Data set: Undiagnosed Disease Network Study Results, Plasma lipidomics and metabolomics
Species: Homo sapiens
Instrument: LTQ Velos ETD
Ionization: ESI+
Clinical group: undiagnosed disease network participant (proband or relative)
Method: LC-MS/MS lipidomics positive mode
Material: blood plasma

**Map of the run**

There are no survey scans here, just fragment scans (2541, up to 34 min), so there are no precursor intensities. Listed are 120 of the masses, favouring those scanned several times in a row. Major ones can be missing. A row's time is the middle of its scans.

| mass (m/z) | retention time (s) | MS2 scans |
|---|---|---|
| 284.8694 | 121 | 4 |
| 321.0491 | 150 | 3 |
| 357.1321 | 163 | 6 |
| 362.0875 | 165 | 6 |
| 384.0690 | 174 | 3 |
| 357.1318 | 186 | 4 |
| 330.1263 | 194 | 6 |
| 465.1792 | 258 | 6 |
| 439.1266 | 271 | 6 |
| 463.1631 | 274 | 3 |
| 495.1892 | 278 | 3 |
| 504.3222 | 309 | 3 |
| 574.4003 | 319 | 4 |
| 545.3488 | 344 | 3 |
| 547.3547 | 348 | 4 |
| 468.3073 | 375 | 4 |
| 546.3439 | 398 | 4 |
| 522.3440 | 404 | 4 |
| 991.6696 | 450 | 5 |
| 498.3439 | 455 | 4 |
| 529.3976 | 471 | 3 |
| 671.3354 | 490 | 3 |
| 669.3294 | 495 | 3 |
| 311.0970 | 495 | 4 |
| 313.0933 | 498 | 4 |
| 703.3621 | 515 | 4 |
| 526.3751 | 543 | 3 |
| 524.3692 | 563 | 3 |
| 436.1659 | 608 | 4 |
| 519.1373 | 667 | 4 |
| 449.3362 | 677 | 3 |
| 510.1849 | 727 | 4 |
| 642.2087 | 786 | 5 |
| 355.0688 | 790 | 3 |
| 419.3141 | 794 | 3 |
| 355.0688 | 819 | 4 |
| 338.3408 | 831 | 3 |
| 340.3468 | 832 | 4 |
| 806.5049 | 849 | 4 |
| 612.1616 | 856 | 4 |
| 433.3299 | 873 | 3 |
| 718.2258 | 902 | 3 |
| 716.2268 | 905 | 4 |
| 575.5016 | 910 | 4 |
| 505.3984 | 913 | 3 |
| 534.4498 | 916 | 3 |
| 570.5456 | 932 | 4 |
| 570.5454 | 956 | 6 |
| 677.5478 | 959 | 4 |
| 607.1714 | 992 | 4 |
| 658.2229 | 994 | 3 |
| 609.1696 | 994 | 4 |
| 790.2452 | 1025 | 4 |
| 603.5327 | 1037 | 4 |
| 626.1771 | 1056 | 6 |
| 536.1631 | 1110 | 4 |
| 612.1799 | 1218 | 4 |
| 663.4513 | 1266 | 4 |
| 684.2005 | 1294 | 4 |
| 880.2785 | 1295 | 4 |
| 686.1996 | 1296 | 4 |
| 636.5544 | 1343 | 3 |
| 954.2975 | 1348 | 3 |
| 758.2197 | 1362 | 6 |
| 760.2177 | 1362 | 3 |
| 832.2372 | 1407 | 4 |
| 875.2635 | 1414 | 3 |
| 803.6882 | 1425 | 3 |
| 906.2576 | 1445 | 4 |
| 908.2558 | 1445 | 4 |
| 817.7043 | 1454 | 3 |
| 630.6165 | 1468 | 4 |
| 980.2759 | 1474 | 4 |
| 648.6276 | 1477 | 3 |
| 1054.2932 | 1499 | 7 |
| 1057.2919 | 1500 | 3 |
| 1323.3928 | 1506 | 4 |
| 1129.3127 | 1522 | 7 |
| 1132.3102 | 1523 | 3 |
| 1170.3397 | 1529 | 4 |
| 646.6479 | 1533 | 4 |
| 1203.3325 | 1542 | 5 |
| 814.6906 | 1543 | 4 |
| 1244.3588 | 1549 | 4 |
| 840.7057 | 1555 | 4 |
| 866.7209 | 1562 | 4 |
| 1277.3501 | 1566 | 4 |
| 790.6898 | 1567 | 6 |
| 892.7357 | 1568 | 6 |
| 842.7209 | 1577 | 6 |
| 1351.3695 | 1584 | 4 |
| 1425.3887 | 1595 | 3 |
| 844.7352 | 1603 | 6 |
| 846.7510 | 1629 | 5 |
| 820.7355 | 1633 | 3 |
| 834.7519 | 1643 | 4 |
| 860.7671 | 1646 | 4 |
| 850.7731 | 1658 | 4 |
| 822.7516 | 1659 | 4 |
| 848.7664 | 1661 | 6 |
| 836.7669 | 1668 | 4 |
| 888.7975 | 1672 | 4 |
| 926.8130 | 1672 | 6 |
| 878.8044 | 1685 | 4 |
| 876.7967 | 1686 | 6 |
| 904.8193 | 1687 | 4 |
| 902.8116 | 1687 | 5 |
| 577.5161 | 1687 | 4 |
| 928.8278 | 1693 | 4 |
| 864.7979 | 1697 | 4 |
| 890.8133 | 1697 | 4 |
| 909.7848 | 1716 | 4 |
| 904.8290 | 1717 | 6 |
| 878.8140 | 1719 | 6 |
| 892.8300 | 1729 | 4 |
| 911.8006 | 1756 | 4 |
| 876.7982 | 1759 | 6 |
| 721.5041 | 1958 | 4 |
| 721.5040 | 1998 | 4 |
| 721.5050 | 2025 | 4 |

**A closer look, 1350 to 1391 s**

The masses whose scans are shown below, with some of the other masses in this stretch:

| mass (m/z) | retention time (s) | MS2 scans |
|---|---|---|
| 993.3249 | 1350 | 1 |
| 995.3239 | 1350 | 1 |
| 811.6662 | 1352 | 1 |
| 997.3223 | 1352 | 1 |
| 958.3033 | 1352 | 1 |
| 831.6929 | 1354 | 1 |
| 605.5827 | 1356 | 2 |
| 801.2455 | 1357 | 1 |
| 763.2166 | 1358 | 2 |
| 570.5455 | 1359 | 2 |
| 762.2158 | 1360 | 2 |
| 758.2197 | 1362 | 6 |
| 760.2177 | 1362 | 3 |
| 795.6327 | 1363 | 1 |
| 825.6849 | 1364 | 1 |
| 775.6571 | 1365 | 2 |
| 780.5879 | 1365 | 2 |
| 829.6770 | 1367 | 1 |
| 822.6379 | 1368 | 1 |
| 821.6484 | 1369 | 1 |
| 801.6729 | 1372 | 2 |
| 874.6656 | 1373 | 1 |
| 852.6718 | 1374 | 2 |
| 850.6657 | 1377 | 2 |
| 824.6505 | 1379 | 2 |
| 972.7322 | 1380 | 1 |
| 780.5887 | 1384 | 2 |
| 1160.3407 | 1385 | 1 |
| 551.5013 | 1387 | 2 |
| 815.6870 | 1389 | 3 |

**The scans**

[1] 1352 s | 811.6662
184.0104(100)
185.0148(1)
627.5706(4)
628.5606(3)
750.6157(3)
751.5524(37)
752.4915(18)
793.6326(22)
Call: Ion formula probably C47H92N2O6P+. A better scan would help confirm this.

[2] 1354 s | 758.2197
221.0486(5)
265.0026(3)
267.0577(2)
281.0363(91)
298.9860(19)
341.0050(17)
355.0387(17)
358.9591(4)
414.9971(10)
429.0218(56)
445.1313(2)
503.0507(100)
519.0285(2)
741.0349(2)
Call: Likely siloxane background ion. A better scan would help confirm this.

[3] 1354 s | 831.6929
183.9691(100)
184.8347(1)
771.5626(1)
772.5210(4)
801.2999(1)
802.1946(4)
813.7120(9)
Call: Ion formula probably C47H96N2O7P+. A better scan would help confirm this.

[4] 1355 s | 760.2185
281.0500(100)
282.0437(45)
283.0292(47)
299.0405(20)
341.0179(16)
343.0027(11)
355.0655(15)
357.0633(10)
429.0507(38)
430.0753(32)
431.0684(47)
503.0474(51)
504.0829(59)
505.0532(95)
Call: Likely siloxane background ion. A better scan would help confirm this.

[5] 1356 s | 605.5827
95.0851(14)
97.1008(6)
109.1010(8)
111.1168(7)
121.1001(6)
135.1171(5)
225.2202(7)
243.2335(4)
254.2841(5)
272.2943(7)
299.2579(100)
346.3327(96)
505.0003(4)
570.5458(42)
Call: Precursor loses H2O + NH3 to 570.5458. Low-mass fragments fit 111.1168 C8H15+, 109.1010 C8H13+, 97.1008 C7H13+, 95.0851 C7H11+.

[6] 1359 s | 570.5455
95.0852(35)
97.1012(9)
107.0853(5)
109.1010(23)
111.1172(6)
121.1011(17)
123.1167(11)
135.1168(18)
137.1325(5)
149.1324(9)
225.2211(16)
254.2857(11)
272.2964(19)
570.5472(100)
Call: Ion formula probably C35H72NO4+. A better scan would help confirm this.
Peaks:
570.5472 C35H72NO4+ precursor
225.2211 C15H29O+
149.1324 C11H17+
137.1325 C10H17+
135.1168 C10H15+
123.1167 C9H15+
121.1011 C9H13+
111.1172 C8H15+
109.1010 C8H13+
107.0853 C8H11+
97.1012 C7H13+
95.0852 C7H11+

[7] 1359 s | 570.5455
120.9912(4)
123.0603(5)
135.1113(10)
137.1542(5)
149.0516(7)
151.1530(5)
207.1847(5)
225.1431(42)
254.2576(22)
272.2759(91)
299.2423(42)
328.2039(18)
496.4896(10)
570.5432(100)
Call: Ion formula probably C35H72NO4+. A better scan would help confirm this. Much of the strong signal is not assigned to this ion.

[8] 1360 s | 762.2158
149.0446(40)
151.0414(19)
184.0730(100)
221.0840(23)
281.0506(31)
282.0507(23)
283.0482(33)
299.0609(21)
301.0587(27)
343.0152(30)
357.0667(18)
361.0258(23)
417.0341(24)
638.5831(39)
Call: Low-mass fragments fit 149.0446 C5H9O5+.

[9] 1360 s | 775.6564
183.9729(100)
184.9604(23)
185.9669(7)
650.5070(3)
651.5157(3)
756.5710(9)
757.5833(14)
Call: Ion formula probably C44H90N2O6P+. The selected precursor is its M+2 isotope peak.

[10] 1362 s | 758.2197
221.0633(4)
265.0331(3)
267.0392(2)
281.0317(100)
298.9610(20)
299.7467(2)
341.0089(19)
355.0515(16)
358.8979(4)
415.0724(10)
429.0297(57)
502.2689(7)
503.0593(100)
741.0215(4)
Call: Likely siloxane background ion. A better scan would help confirm this.

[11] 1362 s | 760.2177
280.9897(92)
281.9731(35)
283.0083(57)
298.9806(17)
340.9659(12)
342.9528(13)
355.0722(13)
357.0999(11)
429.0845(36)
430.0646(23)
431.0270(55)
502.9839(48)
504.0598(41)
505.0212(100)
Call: Likely siloxane background ion. A better scan would help confirm this.

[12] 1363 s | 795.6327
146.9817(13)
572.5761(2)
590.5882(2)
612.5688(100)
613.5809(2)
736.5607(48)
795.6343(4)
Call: C44H89N2NaO6P+; most likely C44H89N2O6P as [M+Na]+. No structure assigned. Likely class: Sphingolipids.
Peaks:
795.6343 C44H89N2NaO6P+ precursor
736.5607 C41H80NNaO6P+
146.9817 C2H5NaO4P+

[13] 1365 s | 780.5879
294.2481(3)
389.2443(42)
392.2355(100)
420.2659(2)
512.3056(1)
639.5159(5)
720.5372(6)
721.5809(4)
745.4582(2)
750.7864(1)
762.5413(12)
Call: Ion formula probably C45H83NO7P+.

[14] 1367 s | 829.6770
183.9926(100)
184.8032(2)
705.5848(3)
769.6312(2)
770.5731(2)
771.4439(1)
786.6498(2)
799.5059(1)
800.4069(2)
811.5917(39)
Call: Ion formula probably C47H94N2O7P+. A better scan would help confirm this.
Peaks:
183.9926 C7H5O4P+•

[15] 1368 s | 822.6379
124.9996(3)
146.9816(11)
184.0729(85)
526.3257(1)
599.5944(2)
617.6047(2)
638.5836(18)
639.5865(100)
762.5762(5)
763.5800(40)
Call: A weak lead: PC O-40:5, C48H88NO7P, [M+H]+.
Peaks:
762.5762 C45H81NO6P+
639.5865 C47H75+
184.0729 C5H15NO4P+

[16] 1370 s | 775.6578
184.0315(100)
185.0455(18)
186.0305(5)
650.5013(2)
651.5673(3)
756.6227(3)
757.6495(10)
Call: Ion formula probably C44H90N2O6P+. The selected precursor is its M+2 isotope peak.

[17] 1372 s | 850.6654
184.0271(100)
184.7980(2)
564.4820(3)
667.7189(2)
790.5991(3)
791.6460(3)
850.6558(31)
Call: Ion formula C50H93NO7P+; adduct and structure open. A better scan would help confirm this.
Peaks:
184.0271 C8H9O3P+•

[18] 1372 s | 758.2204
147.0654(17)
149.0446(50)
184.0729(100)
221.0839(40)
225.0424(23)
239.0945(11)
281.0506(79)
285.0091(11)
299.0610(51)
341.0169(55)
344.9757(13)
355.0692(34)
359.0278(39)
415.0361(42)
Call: Low-mass fragments fit 149.0446 C5H9O5+, 147.0654 C6H11O4+.

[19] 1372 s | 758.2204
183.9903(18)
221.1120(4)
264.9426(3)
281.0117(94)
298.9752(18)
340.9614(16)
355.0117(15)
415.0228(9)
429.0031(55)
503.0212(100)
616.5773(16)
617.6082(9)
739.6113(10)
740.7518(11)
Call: Likely siloxane background ion. A better scan would help confirm this.

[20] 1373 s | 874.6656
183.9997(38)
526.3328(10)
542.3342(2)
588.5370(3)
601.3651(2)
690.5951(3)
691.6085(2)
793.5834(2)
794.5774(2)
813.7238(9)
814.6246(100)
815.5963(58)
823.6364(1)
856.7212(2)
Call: C52H93NO7P+; most likely C52H92NO7P as [M+H]+. No structure assigned. A better scan would help confirm this.
Peaks:
815.5963 C49H84O7P+
814.6246 C50H87O6P+•
183.9997 C3H7NO6P+

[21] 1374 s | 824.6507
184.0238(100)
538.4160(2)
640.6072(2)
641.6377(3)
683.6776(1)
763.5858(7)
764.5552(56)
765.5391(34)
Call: Ion formula probably C48H91NO7P+. A better scan would help confirm this.

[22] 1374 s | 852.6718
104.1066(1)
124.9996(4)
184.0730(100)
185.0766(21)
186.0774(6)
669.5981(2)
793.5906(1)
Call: Likely the lipid PC O-42:5 (C50H92NO7P, [M+H]+). The selected precursor is its M+2 isotope peak.

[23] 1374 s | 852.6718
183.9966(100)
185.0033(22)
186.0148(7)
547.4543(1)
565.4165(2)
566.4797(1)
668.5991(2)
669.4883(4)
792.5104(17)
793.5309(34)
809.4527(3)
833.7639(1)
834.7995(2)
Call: Ion formula probably C50H93NO7P+. The selected precursor is its M+2 isotope peak.

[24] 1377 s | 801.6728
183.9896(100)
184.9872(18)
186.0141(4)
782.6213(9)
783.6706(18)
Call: Ion formula probably C54H89O4+. Much of the strong signal is not assigned to this ion.

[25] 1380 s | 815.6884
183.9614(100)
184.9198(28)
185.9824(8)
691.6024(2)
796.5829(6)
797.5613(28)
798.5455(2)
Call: Ion formula probably C47H94N2O6P+. The selected precursor is its M+2 isotope peak.

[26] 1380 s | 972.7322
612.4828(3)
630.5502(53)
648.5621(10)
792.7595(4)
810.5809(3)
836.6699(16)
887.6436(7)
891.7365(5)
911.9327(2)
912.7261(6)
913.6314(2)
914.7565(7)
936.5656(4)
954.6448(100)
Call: Ion formula probably C54H102NO13+. A better scan would help confirm this.

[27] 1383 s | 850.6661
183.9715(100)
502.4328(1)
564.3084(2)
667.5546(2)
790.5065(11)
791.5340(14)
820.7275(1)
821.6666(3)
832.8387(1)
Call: Ion formula probably C50H93NO7P+. A better scan would help confirm this. Much of the strong signal is not assigned to this ion.

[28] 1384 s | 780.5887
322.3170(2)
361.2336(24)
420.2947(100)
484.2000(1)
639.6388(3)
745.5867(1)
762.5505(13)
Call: Ion formula probably C45H83NO7P+. A better scan would help confirm this.

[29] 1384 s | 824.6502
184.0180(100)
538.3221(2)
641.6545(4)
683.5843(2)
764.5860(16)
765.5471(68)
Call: Ion formula probably C48H91NO7P+. A better scan would help confirm this. Much of the strong signal is not assigned to this ion.

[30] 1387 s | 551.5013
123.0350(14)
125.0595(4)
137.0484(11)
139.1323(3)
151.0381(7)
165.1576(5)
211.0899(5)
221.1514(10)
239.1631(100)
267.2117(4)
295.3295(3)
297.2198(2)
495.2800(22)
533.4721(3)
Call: Ion formula probably C35H67O4+.
Peaks:
239.1631 C14H23O3+
125.0595 C7H9O2+

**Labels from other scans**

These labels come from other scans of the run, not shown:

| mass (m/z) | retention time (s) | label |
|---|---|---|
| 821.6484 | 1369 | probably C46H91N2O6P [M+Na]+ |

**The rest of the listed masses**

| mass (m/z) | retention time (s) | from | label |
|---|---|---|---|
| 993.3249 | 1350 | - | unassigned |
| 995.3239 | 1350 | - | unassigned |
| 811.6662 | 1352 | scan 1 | tentatively C47H92N2O6P+ |
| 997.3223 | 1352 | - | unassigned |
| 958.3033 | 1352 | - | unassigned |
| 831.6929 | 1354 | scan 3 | tentatively C47H96N2O7P+ |
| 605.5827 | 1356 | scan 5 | unassigned |
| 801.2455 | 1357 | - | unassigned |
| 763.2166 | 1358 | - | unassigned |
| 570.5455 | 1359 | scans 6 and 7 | tentatively C35H72NO4+ |
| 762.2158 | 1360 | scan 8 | unassigned |
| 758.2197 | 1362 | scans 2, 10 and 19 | probably a siloxane background ion |
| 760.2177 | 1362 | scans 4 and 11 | probably a siloxane background ion |
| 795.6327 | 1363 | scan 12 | probably C44H89N2O6P [M+Na]+ |
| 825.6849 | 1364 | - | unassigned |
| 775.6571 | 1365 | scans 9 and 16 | perhaps an isotope peak of C44H90N2O6P+ |
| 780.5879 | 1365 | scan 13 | tentatively C45H83NO7P+ |
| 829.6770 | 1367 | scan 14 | tentatively C47H94N2O7P+ |
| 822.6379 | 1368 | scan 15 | tentatively PC O-40:5, C48H88NO7P [M+H]+ |
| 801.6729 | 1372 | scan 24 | tentatively C54H89O4+ (the spectrum may be mixed) |
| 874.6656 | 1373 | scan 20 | probably C52H92NO7P [M+H]+ |
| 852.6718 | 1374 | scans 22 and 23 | perhaps an isotope peak of C50H93NO7P+ |
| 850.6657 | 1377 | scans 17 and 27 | probably C50H93NO7P+ |
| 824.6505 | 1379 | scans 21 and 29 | tentatively C48H91NO7P+ |
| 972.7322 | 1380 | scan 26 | tentatively C54H102NO13+ |
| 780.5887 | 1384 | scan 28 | tentatively C45H83NO7P+ |
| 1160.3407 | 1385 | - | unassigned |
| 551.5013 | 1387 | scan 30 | tentatively C35H67O4+ |
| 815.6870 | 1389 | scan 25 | perhaps an isotope peak of C47H94N2O6P+ |